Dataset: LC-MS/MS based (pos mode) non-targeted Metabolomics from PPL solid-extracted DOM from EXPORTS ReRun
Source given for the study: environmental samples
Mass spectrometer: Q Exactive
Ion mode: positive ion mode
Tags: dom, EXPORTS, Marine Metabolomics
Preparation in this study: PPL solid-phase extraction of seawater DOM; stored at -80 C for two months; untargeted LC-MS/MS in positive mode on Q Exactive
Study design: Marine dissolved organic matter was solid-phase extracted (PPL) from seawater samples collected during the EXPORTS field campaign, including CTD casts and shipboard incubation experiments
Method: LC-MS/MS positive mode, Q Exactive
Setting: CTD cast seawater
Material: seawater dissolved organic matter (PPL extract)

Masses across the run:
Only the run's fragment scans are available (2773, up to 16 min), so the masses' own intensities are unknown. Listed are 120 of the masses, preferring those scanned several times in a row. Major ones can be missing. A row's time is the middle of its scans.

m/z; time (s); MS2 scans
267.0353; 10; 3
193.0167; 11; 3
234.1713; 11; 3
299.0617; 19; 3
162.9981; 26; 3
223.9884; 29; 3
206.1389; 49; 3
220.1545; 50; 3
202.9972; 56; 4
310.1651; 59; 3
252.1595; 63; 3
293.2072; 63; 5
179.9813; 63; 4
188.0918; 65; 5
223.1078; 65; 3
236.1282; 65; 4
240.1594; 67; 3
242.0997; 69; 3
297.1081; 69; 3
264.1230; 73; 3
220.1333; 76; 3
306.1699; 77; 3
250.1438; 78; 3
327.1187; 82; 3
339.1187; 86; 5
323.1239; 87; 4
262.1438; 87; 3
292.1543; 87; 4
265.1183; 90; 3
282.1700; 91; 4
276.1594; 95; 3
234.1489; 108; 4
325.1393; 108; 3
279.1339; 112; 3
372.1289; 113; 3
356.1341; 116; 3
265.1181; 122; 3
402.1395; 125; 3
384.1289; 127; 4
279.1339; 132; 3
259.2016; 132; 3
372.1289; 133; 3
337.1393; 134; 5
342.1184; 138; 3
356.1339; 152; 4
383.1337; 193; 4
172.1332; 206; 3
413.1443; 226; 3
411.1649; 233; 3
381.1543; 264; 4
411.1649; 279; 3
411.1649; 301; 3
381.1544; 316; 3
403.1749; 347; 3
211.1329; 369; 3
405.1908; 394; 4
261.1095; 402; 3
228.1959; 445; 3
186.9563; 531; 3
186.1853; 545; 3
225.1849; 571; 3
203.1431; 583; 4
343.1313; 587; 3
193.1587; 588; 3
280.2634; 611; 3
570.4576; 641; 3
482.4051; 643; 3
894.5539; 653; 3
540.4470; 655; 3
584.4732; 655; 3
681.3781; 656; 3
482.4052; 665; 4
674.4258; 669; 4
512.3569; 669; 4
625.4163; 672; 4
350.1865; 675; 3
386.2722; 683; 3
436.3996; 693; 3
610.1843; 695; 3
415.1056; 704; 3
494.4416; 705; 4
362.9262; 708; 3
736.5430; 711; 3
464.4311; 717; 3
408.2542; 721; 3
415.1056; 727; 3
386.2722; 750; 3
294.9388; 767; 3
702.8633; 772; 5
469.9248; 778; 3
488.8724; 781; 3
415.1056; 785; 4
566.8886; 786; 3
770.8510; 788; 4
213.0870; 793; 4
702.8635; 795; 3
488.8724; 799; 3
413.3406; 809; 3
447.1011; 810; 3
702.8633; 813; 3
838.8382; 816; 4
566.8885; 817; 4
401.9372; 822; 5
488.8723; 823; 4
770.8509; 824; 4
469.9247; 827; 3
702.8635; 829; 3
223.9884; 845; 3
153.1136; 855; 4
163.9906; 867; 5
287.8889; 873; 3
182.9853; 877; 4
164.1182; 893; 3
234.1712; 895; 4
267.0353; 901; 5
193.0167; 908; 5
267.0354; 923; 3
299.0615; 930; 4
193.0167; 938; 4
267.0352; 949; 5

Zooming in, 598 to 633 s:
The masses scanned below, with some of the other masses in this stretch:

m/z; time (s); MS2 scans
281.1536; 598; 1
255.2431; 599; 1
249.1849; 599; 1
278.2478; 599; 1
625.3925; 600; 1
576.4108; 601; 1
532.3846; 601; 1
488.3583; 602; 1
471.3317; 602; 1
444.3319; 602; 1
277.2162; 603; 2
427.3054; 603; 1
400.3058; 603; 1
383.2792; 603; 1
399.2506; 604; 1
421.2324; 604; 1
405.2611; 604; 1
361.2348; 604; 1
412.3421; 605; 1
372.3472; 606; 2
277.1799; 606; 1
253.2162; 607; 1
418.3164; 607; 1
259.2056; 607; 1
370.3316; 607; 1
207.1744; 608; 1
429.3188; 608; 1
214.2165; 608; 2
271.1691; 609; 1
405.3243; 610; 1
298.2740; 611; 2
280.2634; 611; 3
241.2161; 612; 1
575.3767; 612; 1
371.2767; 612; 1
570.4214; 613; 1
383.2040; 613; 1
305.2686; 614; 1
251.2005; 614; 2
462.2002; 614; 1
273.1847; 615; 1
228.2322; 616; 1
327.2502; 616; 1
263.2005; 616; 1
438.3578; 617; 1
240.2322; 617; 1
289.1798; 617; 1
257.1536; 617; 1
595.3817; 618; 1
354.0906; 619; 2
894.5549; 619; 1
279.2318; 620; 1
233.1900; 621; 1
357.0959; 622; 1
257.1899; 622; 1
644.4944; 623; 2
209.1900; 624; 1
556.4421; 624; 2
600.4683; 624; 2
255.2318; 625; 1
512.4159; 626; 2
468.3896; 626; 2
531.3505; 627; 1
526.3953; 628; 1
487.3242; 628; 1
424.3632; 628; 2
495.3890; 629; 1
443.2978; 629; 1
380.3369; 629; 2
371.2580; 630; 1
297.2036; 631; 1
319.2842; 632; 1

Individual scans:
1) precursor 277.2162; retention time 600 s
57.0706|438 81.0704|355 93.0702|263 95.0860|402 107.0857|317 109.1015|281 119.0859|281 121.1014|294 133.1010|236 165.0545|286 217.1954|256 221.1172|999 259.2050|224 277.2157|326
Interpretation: The ion is C18H29O2+. Estimated probability 1.00.
Peak formulas, by exact mass: m/z 277.2157 C18H29O2+ precursor | m/z 217.1954 C16H25+ loss of C2H4O2 | m/z 133.1010 C10H13+ | m/z 121.1014 C9H13+ | m/z 119.0859 C9H11+ | m/z 109.1015 C8H13+ | m/z 107.0857 C8H11+ | m/z 95.0860 C7H11+ | m/z 93.0702 C7H9+ | m/z 81.0704 C6H9+ | m/z 57.0706 C4H9+

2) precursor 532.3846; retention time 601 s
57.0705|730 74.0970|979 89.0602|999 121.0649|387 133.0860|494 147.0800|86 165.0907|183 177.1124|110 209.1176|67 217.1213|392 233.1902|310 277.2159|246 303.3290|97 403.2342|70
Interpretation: The ion is C28H54NO8+. Estimated probability 1.00. Likely class: Benzene and substituted derivatives.
Peak formulas, by exact mass: m/z 403.2342 C20H35O8+ | m/z 233.1902 C16H25O+ | m/z 209.1176 C12H17O3+ | m/z 165.0907 C10H13O2+ | m/z 147.0800 C10H11O+ | m/z 121.0649 C8H9O+ | m/z 57.0705 C4H9+

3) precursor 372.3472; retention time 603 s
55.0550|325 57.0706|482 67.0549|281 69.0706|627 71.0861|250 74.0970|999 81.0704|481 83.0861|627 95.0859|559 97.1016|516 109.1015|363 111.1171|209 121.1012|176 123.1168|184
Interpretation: The ion is C22H46NO3+. Estimated probability 0.99.
Peak formulas, by exact mass: m/z 123.1168 C9H15+ | m/z 121.1012 C9H13+ | m/z 111.1171 C8H15+ | m/z 109.1015 C8H13+ | m/z 97.1016 C7H13+ | m/z 95.0859 C7H11+ | m/z 83.0861 C6H11+ | m/z 81.0704 C6H9+ | m/z 71.0861 C5H11+ | m/z 69.0706 C5H9+ | m/z 67.0549 C5H7+ | m/z 57.0706 C4H9+ | m/z 55.0550 C4H7+

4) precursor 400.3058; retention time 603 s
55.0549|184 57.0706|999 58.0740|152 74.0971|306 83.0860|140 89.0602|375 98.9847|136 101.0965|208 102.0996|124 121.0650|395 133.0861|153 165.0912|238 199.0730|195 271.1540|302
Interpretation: The ion is C22H42NO5+. Estimated probability 1.00.
Peak formulas, by exact mass: m/z 271.1540 C14H23O5+ | m/z 165.0912 C10H13O2+ | m/z 121.0650 C8H9O+ | m/z 101.0965 C6H13O+ | m/z 83.0860 C6H11+ | m/z 57.0706 C4H9+ | m/z 55.0549 C4H7+

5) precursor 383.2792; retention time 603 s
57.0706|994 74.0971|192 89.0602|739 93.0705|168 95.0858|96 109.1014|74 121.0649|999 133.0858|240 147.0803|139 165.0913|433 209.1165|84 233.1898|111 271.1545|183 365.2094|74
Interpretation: [M+H]+ of C22H38O5, probably Triton X-45(n=4), CC(C)(C)CC(C)(C)c1ccc(OCCOCCOCCOCCO)cc1. Estimated probability 0.74. Likely class: Benzene and substituted derivatives.
Possible structures for C22H38O5 [M+H]+ (probability): Triton X-45(n=4), CC(C)(C)CC(C)(C)c1ccc(OCCOCCOCCOCCO)cc1 0.74 | not listed 0.26
Peak formulas, by exact mass: m/z 271.1545 C14H23O5+ (*c1ccc(OCCOCCOCCOCCO)cc1) | m/z 233.1898 C16H25O+ (*CCOc1ccc(C(C)(C)CC(C)(C)C)cc1) | m/z 165.0913 C10H13O2+ | m/z 147.0803 C10H11O+ | m/z 121.0649 C8H9O+ | m/z 109.1014 C8H13+ | m/z 95.0858 C7H11+ | m/z 93.0705 C7H9+ | m/z 57.0706 C4H9+ (*C(C)(C)C)

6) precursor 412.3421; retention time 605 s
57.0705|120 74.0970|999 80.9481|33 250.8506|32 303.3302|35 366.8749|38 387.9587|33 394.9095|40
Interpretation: The ion is C24H46NO4+. Estimated probability 0.97.
Peak formulas, by exact mass: m/z 74.0970 C4H12N+ | m/z 57.0705 C4H9+

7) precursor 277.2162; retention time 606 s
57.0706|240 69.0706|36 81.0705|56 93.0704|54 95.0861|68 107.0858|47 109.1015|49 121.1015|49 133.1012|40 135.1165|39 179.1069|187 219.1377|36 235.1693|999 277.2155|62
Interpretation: The ion is C18H29O2+. Estimated probability 1.00.
Peak formulas, by exact mass: m/z 277.2155 C18H29O2+ precursor | m/z 235.1693 C15H23O2+ loss of C3H6 | m/z 179.1069 C11H15O2+ loss of C7H14 | m/z 121.1015 C9H13+ | m/z 109.1015 C8H13+ | m/z 107.0858 C8H11+ | m/z 95.0861 C7H11+ | m/z 93.0704 C7H9+ | m/z 81.0705 C6H9+ | m/z 57.0706 C4H9+

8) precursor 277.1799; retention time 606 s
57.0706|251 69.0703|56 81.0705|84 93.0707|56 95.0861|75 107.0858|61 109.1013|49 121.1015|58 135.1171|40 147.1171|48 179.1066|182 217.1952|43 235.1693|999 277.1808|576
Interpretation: The ion is C17H25O3+. Estimated probability 1.00.
Peak formulas, by exact mass: m/z 277.1808 C17H25O3+ precursor | m/z 235.1693 C15H23O2+ loss of C2H2O | m/z 179.1066 C11H15O2+ loss of C6H10O | m/z 147.1171 C11H15+ | m/z 121.1015 C9H13+ | m/z 109.1013 C8H13+ | m/z 107.0858 C8H11+ | m/z 95.0861 C7H11+ | m/z 93.0707 C7H9+ | m/z 81.0705 C6H9+ | m/z 69.0703 C5H9+ | m/z 57.0706 C4H9+

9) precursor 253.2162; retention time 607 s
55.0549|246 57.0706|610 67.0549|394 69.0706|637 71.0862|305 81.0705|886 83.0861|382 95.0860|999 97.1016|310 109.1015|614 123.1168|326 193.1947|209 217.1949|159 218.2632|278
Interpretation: The ion is C16H29O2+. Estimated probability 1.00. Likely class: Fatty Acyls.
Peak formulas, by exact mass: m/z 217.1949 C16H25+ loss of 2 H2O | m/z 193.1947 C14H25+ loss of C2H4O2 | m/z 123.1168 C9H15+ | m/z 109.1015 C8H13+ | m/z 97.1016 C7H13+ | m/z 95.0860 C7H11+ | m/z 83.0861 C6H11+ | m/z 81.0705 C6H9+ | m/z 71.0862 C5H11+ | m/z 69.0706 C5H9+ | m/z 67.0549 C5H7+ | m/z 57.0706 C4H9+ | m/z 55.0549 C4H7+

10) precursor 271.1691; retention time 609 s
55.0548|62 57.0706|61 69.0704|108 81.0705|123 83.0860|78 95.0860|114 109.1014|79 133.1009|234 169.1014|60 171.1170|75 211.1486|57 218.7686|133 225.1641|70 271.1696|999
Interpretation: The ion is C18H23O2+. Estimated probability 0.98.
Peak formulas, by exact mass: m/z 271.1696 C18H23O2+ precursor | m/z 225.1641 C17H21+ loss of CH2O2 | m/z 211.1486 C16H19+ loss of C2H4O2 | m/z 171.1170 C13H15+ | m/z 169.1014 C13H13+ | m/z 133.1009 C10H13+ | m/z 109.1014 C8H13+ | m/z 95.0860 C7H11+ | m/z 83.0860 C6H11+ | m/z 81.0705 C6H9+ | m/z 69.0704 C5H9+ | m/z 57.0706 C4H9+ | m/z 55.0548 C4H7+

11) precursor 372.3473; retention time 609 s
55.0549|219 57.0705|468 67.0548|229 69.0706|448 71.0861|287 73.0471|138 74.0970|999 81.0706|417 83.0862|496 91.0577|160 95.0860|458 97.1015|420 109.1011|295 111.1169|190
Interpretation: The ion is C22H46NO3+. Estimated probability 0.99.
Peak formulas, by exact mass: m/z 111.1169 C8H15+ | m/z 109.1011 C8H13+ | m/z 97.1015 C7H13+ | m/z 95.0860 C7H11+ | m/z 83.0862 C6H11+ | m/z 81.0706 C6H9+ | m/z 71.0861 C5H11+ | m/z 69.0706 C5H9+ | m/z 67.0548 C5H7+ | m/z 57.0705 C4H9+ | m/z 55.0549 C4H7+

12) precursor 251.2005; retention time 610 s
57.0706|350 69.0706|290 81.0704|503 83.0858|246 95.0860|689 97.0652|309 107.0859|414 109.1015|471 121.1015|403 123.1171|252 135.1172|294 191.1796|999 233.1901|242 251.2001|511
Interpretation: [M+H]+ of C16H26O2, probably Sclareolide, CC1(C)CCCC2(C)C1CCC1(C)OC(=O)CC12. Estimated probability 0.78.
Possible structures for C16H26O2 [M+H]+ (probability): Sclareolide, CC1(C)CCCC2(C)C1CCC1(C)OC(=O)CC12 0.78 | not listed 0.22
Peak formulas, by exact mass: m/z 251.2001 C16H27O2+ precursor | m/z 233.1901 C16H25O+ loss of H2O | m/z 191.1796 C14H23+ loss of C2H4O2 | m/z 135.1172 C10H15+ | m/z 123.1171 C9H15+ | m/z 121.1015 C9H13+ | m/z 109.1015 C8H13+ | m/z 107.0859 C8H11+ | m/z 97.0652 C6H9O+ | m/z 95.0860 C7H11+ | m/z 83.0858 C6H11+ | m/z 81.0704 C6H9+ | m/z 69.0706 C5H9+ | m/z 57.0706 C4H9+

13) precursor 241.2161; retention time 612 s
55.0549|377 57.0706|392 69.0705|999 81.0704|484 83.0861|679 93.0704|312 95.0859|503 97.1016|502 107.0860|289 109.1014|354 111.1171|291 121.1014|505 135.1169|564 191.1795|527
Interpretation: Likely formula C15H28O2 ([M+H]+, ion C15H29O2+). Estimated probability 0.76. Likely class: Fatty Acyls.
Peak formulas, by exact mass: m/z 191.1795 C14H23+ | m/z 121.1014 C9H13+ | m/z 111.1171 C8H15+ | m/z 109.1014 C8H13+ | m/z 107.0860 C8H11+ | m/z 97.1016 C7H13+ | m/z 95.0859 C7H11+ | m/z 93.0704 C7H9+ | m/z 83.0861 C6H11+ | m/z 81.0704 C6H9+ | m/z 69.0705 C5H9+ | m/z 57.0706 C4H9+ | m/z 55.0549 C4H7+

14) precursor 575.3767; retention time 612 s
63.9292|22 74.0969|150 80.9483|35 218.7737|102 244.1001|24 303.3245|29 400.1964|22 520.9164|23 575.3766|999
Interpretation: The ion is C28H56NaO10+. Another ion of the same compound would help confirm this.

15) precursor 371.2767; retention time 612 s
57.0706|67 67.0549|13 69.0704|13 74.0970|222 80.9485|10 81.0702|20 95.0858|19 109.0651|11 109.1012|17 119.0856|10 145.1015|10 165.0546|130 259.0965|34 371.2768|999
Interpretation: Ion formula probably C19H40NaO5+. Another ion of the same compound would help confirm this.

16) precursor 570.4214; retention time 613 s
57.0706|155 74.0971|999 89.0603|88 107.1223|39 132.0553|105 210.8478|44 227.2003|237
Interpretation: The ion is C28H60NO10+. Estimated probability 0.99. Likely class: Fatty Acyls.
Peak formulas, by exact mass: m/z 227.2003 C14H27O2+ | m/z 89.0603 C4H9O2+ | m/z 57.0706 C4H9+

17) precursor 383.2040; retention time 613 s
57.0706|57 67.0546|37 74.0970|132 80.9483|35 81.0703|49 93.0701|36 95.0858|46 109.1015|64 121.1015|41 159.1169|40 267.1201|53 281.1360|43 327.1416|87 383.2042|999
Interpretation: Ion formula probably C18H32NaO7+. A better scan would help confirm this. Estimated probability 0.69.
Peak formulas, by exact mass: m/z 383.2042 C18H32NaO7+ precursor | m/z 327.1416 C14H24NaO7+ loss of C4H8 | m/z 281.1360 C13H22NaO5+ | m/z 267.1201 C12H20NaO5+ | m/z 159.1169 C12H15+ | m/z 121.1015 C9H13+ | m/z 109.1015 C8H13+ | m/z 95.0858 C7H11+ | m/z 93.0701 C7H9+ | m/z 81.0703 C6H9+ | m/z 67.0546 C5H7+ | m/z 57.0706 C4H9+

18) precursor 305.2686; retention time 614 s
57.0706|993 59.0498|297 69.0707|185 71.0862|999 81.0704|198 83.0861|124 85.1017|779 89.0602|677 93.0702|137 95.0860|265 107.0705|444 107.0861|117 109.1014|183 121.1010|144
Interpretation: Likely formula C17H36O4 ([M+H]+, ion C17H37O4+). Estimated probability 0.97. Likely class: Organooxygen compounds.
Possible structures for C17H36O4 [M+H]+ (probability): 2-[2-(2-undecoxyethoxy)ethoxy]ethanol, CCCCCCCCCCCOCCOCCOCCO 0.30 | 2-[2-[2-(8-methyldecoxy)ethoxy]ethoxy]ethanol, CCC(C)CCCCCCCOCCOCCOCCO 0.03 | not listed 0.67
Peak formulas, by exact mass: m/z 121.1010 C9H13+ | m/z 109.1014 C8H13+ | m/z 107.0861 C8H11+ | m/z 107.0705 C4H11O3+ | m/z 95.0860 C7H11+ | m/z 93.0702 C7H9+ | m/z 85.1017 C6H13+ | m/z 83.0861 C6H11+ | m/z 81.0704 C6H9+ | m/z 71.0862 C5H11+ | m/z 69.0707 C5H9+ | m/z 59.0498 C3H7O+ | m/z 57.0706 C4H9+

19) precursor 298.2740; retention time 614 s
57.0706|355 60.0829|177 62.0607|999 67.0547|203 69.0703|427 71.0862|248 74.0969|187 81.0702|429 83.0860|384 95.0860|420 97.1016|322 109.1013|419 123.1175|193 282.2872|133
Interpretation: Level 3: NAE 16:1 | C18H35NO2 | [M+H]+.
Peak formulas, by exact mass: m/z 123.1175 C9H15+ | m/z 109.1013 C8H13+ | m/z 97.1016 C7H13+ | m/z 95.0860 C7H11+ | m/z 83.0860 C6H11+ | m/z 81.0702 C6H9+ | m/z 74.0969 C4H12N+ | m/z 71.0862 C5H11+ | m/z 69.0703 C5H9+ | m/z 67.0547 C5H7+ | m/z 62.0607 C2H8NO+ | m/z 57.0706 C4H9+

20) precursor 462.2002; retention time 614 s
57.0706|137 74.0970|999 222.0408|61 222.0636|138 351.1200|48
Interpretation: Formula candidates: C24H29N3NaO5+, score 0.12. Fragments with one fitting formula: 74.0970 C4H12N+.

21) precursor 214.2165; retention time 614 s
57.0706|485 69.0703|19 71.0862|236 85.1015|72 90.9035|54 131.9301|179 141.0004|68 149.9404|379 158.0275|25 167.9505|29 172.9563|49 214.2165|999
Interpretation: The ion is C13H28NO+. Estimated probability 1.00.
Peak formulas, by exact mass: m/z 214.2165 C13H28NO+ precursor | m/z 85.1015 C6H13+ | m/z 71.0862 C5H11+ | m/z 57.0706 C4H9+

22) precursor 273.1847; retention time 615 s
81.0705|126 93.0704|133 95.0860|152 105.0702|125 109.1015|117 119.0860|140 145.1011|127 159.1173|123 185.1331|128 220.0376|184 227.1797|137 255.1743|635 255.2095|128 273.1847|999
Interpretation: The ion is C18H25O2+. Estimated probability 1.00.
Peak formulas, by exact mass: m/z 273.1847 C18H25O2+ precursor | m/z 255.1743 C18H23O+ loss of H2O | m/z 227.1797 C17H23+ loss of CH2O2 | m/z 185.1331 C14H17+ loss of C4H8O2 | m/z 159.1173 C12H15+ | m/z 145.1011 C11H13+ | m/z 119.0860 C9H11+ | m/z 109.1015 C8H13+ | m/z 105.0702 C8H9+ | m/z 95.0860 C7H11+ | m/z 93.0704 C7H9+ | m/z 81.0705 C6H9+

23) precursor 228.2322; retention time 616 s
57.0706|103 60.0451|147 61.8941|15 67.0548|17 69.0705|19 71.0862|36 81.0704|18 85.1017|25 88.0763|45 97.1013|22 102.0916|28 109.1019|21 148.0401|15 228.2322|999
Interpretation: Likely formula C14H29NO ([M+H]+, ion C14H30NO+). Estimated probability 0.85.
Possible structures for C14H29NO [M+H]+ (probability): N-dodecylacetamide, CCCCCCCCCCCCNC(C)=O 0.11 | Tetradecanamide, CCCCCCCCCCCCCC(N)=O 0.03 | not listed 0.86
Peak formulas, by exact mass: m/z 228.2322 C14H30NO+ precursor | m/z 109.1019 C8H13+ | m/z 102.0916 C5H12NO+ | m/z 97.1013 C7H13+ | m/z 88.0763 C4H10NO+ | m/z 85.1017 C6H13+ | m/z 81.0704 C6H9+ | m/z 71.0862 C5H11+ | m/z 69.0705 C5H9+ | m/z 67.0548 C5H7+ | m/z 60.0451 C2H6NO+ | m/z 57.0706 C4H9+

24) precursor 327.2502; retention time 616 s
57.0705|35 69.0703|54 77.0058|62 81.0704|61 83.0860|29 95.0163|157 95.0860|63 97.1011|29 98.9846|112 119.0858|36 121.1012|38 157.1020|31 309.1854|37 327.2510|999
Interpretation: Elutes with scan 18, and together they fit one molecule, C17H36O4, as [M+H]+ there and [M+Na]+ here. The ion is then C17H36NaO4+.

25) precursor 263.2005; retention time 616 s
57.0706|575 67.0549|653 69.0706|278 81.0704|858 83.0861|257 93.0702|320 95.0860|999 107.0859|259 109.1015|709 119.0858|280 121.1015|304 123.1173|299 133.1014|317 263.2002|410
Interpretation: The ion is C17H27O2+. Estimated probability 1.00. Likely class: Fatty Acyls.
Peak formulas, by exact mass: m/z 263.2002 C17H27O2+ precursor | m/z 133.1014 C10H13+ | m/z 123.1173 C9H15+ | m/z 121.1015 C9H13+ | m/z 119.0858 C9H11+ | m/z 109.1015 C8H13+ | m/z 107.0859 C8H11+ | m/z 95.0860 C7H11+ | m/z 93.0702 C7H9+ | m/z 83.0861 C6H11+ | m/z 81.0704 C6H9+ | m/z 69.0706 C5H9+ | m/z 67.0549 C5H7+ | m/z 57.0706 C4H9+

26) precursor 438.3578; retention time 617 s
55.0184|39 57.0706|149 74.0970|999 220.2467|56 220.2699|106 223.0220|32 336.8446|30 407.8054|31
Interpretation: The ion is C26H48NO4+. Estimated probability 0.95.
Peak formulas, by exact mass: m/z 57.0706 C4H9+

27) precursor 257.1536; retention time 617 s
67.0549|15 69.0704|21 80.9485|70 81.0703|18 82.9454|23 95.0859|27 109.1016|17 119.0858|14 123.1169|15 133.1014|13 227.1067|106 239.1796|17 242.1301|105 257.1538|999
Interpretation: The ion is C17H21O2+. Estimated probability 0.97.
Peak formulas, by exact mass: m/z 257.1538 C17H21O2+ precursor | m/z 242.1301 C16H18O2+• | m/z 227.1067 C15H15O2+ loss of C2H6 | m/z 133.1014 C10H13+ | m/z 123.1169 C9H15+ | m/z 119.0858 C9H11+ | m/z 109.1016 C8H13+ | m/z 95.0859 C7H11+ | m/z 81.0703 C6H9+ | m/z 69.0704 C5H9+ | m/z 67.0549 C5H7+

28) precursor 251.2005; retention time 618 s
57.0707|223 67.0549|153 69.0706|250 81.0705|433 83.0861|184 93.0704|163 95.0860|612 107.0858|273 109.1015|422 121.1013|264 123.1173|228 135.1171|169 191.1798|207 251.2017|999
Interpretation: The ion is C16H27O2+. Estimated probability 1.00. Likely class: Fatty Acyls.
Peak formulas, by exact mass: m/z 251.2017 C16H27O2+ precursor | m/z 191.1798 C14H23+ loss of C2H4O2 | m/z 135.1171 C10H15+ | m/z 123.1173 C9H15+ | m/z 121.1013 C9H13+ | m/z 109.1015 C8H13+ | m/z 107.0858 C8H11+ | m/z 95.0860 C7H11+ | m/z 93.0704 C7H9+ | m/z 83.0861 C6H11+ | m/z 81.0705 C6H9+ | m/z 69.0706 C5H9+ | m/z 67.0549 C5H7+ | m/z 57.0707 C4H9+

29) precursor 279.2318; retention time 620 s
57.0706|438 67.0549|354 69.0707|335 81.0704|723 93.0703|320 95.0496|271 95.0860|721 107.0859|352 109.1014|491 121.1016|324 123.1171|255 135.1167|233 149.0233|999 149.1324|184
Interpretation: The ion is C18H31O2+. Estimated probability 1.00. Likely class: Fatty Acyls.
Peak formulas, by exact mass: m/z 149.1324 C11H17+ | m/z 135.1167 C10H15+ | m/z 123.1171 C9H15+ | m/z 121.1016 C9H13+ | m/z 109.1014 C8H13+ | m/z 107.0859 C8H11+ | m/z 95.0860 C7H11+ | m/z 95.0496 C6H7O+ | m/z 93.0703 C7H9+ | m/z 81.0704 C6H9+ | m/z 69.0707 C5H9+ | m/z 67.0549 C5H7+ | m/z 57.0706 C4H9+

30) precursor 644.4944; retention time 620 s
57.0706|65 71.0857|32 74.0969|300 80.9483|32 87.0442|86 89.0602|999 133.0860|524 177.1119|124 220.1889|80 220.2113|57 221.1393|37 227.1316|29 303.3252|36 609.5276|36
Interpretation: The ion is C32H70NO11+. Estimated probability 0.92. Likely class: Organooxygen compounds.
Peak formulas, by exact mass: m/z 177.1119 C8H17O4+ | m/z 133.0860 C6H13O3+ | m/z 89.0602 C4H9O2+ | m/z 87.0442 C4H7O2+ | m/z 57.0706 C4H9+

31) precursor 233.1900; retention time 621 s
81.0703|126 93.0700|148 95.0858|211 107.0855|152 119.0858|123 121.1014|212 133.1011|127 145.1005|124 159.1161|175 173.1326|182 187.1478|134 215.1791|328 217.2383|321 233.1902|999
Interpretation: The ion is C16H25O+. Estimated probability 0.99. Likely class: Fatty Acyls.
Peak formulas, by exact mass: m/z 233.1902 C16H25O+ precursor | m/z 215.1791 C16H23+ loss of H2O | m/z 187.1478 C14H19+ loss of C2H6O | m/z 173.1326 C13H17+ loss of C3H8O | m/z 133.1011 C10H13+ | m/z 121.1014 C9H13+ | m/z 119.0858 C9H11+ | m/z 107.0855 C8H11+ | m/z 95.0858 C7H11+ | m/z 93.0700 C7H9+ | m/z 81.0703 C6H9+

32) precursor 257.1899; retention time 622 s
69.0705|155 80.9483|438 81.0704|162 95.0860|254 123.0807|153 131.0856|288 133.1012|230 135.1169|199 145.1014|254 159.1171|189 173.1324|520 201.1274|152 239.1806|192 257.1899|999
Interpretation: The ion is C18H25O+. Estimated probability 1.00.
Peak formulas, by exact mass: m/z 257.1899 C18H25O+ precursor | m/z 239.1806 C18H23+ loss of H2O | m/z 201.1274 C14H17O+ loss of C4H8 | m/z 173.1324 C13H17+ loss of C5H8O | m/z 159.1171 C12H15+ loss of C6H10O | m/z 145.1014 C11H13+ | m/z 135.1169 C10H15+ | m/z 133.1012 C10H13+ | m/z 131.0856 C10H11+ | m/z 123.0807 C8H11O+ | m/z 95.0860 C7H11+ | m/z 81.0704 C6H9+ | m/z 69.0705 C5H9+

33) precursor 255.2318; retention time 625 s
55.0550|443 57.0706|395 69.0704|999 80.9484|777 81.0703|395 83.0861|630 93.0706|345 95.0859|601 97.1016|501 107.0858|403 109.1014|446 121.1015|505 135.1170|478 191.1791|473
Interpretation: The ion is C16H31O2+. Estimated probability 1.00. Likely class: Fatty Acyls.
Peak formulas, by exact mass: m/z 191.1791 C14H23+ | m/z 135.1170 C10H15+ | m/z 121.1015 C9H13+ | m/z 109.1014 C8H13+ | m/z 107.0858 C8H11+ | m/z 97.1016 C7H13+ | m/z 95.0859 C7H11+ | m/z 93.0706 C7H9+ | m/z 83.0861 C6H11+ | m/z 81.0703 C6H9+ | m/z 69.0704 C5H9+ | m/z 57.0706 C4H9+ | m/z 55.0550 C4H7+

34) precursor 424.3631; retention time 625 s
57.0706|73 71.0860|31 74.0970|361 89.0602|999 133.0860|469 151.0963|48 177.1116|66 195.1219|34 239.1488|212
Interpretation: The ion is C22H50NO6+. Estimated probability 0.98. Likely class: Organooxygen compounds.
Peak formulas, by exact mass: m/z 239.1488 C10H23O6+ | m/z 151.0963 C6H15O4+ | m/z 57.0706 C4H9+

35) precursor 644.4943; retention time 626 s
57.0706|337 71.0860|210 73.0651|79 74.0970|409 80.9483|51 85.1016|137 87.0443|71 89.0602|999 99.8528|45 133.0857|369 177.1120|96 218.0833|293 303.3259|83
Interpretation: The ion is C32H70NO11+. Estimated probability 0.99. Likely class: Organooxygen compounds.
Peak formulas, by exact mass: m/z 177.1120 C8H17O4+ | m/z 133.0857 C6H13O3+ | m/z 89.0602 C4H9O2+ | m/z 87.0443 C4H7O2+ | m/z 85.1016 C6H13+ | m/z 73.0651 C4H9O+ | m/z 71.0860 C5H11+ | m/z 57.0706 C4H9+

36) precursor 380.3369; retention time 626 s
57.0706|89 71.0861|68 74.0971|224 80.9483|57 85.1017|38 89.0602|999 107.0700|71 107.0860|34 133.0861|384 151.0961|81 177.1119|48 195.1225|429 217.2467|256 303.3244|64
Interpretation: The ion is C20H46NO5+. Estimated probability 1.00. Likely class: Organooxygen compounds.
Peak formulas, by exact mass: m/z 195.1225 C8H19O5+ | m/z 151.0961 C6H15O4+ | m/z 107.0700 C4H11O3+ | m/z 71.0861 C5H11+ | m/z 57.0706 C4H9+

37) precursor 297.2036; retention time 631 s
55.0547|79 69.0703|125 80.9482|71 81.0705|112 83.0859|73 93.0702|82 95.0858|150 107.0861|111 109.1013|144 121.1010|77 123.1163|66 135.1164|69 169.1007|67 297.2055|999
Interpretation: Likely formula C15H30O4 ([M+Na]+, ion C15H30NaO4+). Another ion of the same compound would help confirm this. Estimated probability 0.87.
Peak formulas, by exact mass: m/z 297.2055 C15H30NaO4+ precursor | m/z 135.1164 C10H15+ | m/z 123.1163 C9H15+ | m/z 121.1010 C9H13+ | m/z 109.1013 C8H13+ | m/z 107.0861 C8H11+ | m/z 95.0858 C7H11+ | m/z 93.0702 C7H9+ | m/z 83.0859 C6H11+ | m/z 81.0705 C6H9+ | m/z 69.0703 C5H9+ | m/z 55.0547 C4H7+

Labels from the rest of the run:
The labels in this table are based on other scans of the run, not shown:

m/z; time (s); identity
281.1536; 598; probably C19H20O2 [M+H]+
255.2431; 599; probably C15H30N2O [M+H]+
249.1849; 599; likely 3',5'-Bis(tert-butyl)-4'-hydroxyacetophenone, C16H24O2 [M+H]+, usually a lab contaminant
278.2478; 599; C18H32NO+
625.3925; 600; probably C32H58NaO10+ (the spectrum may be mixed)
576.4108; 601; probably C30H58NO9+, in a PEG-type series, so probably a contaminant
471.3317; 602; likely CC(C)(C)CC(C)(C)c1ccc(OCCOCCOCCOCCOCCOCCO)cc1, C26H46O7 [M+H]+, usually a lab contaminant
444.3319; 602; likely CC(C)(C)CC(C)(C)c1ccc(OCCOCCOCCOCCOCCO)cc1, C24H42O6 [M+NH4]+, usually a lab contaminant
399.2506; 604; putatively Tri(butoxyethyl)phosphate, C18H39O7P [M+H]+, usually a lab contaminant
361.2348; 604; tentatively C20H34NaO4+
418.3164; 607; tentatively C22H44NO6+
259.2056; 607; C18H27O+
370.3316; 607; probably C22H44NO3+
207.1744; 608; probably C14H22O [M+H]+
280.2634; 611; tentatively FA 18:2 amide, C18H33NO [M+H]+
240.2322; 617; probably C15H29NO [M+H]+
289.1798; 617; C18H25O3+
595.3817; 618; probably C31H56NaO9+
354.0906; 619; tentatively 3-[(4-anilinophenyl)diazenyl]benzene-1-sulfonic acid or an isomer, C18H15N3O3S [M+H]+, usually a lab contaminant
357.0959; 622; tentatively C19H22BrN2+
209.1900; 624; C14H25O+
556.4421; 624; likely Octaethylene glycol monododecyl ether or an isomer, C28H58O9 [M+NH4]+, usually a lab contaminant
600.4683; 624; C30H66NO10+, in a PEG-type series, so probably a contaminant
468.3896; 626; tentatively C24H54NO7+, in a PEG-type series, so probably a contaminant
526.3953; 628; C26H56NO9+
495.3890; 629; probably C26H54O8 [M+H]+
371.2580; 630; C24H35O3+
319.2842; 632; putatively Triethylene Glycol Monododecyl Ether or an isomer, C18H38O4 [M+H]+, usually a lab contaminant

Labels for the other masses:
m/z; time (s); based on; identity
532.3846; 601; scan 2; C28H54NO8+, in a PEG-type series, so probably a contaminant
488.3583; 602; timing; probably [M+NH4]+ of the molecule that gives 471.3317 (C26H46O7), usually a lab contaminant
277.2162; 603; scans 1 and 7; C18H29O2+
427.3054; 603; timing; probably [M+H]+ of the molecule that gives 444.3319 (likely CC(C)(C)CC(C)(C)c1ccc(OCCOCCOCCOCCOCCO)cc1), usually a lab contaminant
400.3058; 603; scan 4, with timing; probably [M+NH4]+ of the molecule that gives 383.2792 (likely Triton X-45(n=4)), usually a lab contaminant
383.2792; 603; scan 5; likely Triton X-45(n=4), C22H38O5 [M+H]+, usually a lab contaminant
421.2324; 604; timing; probably [M+Na]+ of the molecule that gives 399.2506 (putatively Tri(butoxyethyl)phosphate), usually a lab contaminant
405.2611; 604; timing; probably [M+Na]+ of the molecule that gives 383.2792 (likely Triton X-45(n=4)), usually a lab contaminant
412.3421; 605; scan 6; C24H46NO4+
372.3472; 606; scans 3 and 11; C22H46NO3+
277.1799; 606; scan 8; C17H25O3+
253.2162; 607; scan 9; C16H29O2+
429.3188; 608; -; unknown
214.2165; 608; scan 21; C13H28NO+
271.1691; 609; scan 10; C18H23O2+
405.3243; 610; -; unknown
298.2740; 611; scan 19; NAE 16:1, C18H35NO2 [M+H]+
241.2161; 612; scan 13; probably C15H28O2 [M+H]+
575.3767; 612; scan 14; probably C28H56NaO10+
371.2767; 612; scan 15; tentatively C19H40NaO5+
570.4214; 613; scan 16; C28H60NO10+
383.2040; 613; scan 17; tentatively C18H32NaO7+
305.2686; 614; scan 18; probably C17H36O4 [M+H]+
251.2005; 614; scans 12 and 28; likely Sclareolide, C16H26O2 [M+H]+
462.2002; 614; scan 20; unknown
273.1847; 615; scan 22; C18H25O2+
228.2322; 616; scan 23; probably C14H29NO [M+H]+
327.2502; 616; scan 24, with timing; probably [M+Na]+ of the molecule that gives 305.2686 (C17H36O4)
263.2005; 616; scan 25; C17H27O2+
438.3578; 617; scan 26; C26H48NO4+
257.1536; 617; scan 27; C17H21O2+
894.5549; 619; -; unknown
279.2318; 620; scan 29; C18H31O2+
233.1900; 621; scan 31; C16H25O+
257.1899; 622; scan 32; C18H25O+
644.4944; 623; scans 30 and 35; C32H70NO11+, in a PEG-type series, so probably a contaminant
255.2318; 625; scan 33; C16H31O2+
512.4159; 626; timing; probably [M+NH4]+ of the molecule that gives 495.3890 (C26H54O8)
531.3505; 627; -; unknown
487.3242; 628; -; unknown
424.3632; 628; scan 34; C22H50NO6+, in a PEG-type series, so probably a contaminant
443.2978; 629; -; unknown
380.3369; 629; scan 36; C20H46NO5+, in a PEG-type series, so probably a contaminant
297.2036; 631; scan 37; probably C15H30O4 [M+Na]+

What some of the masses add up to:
- At 602 s, 2 masses probably come from one molecule, likely CC(C)(C)CC(C)(C)c1ccc(OCCOCCOCCOCCOCCOCCO)cc1 (C26H46O7), usually a lab contaminant: 471.3317 [M+H]+ and 488.3583 [M+NH4]+.
- At 602 s, 2 masses probably come from one molecule, likely CC(C)(C)CC(C)(C)c1ccc(OCCOCCOCCOCCOCCO)cc1 (C24H42O6), usually a lab contaminant: 444.3319 [M+NH4]+ and 427.3054 [M+H]+.
- At 603 s, 3 masses probably come from one molecule, likely Triton X-45(n=4) (C22H38O5), usually a lab contaminant: 383.2792 [M+H]+, 405.2611 [M+Na]+ and 400.3058 [M+NH4]+.
- At 604 s, 2 masses probably come from one molecule, putatively Tri(butoxyethyl)phosphate (C18H39O7P), usually a lab contaminant: 399.2506 [M+H]+ and 421.2324 [M+Na]+.
- At 614 s, 2 masses probably come from one molecule, C17H36O4: 305.2686 [M+H]+ and 327.2502 [M+Na]+.
- At 629 s, 2 masses probably come from one molecule, C26H54O8: 495.3890 [M+H]+ and 512.4159 [M+NH4]+.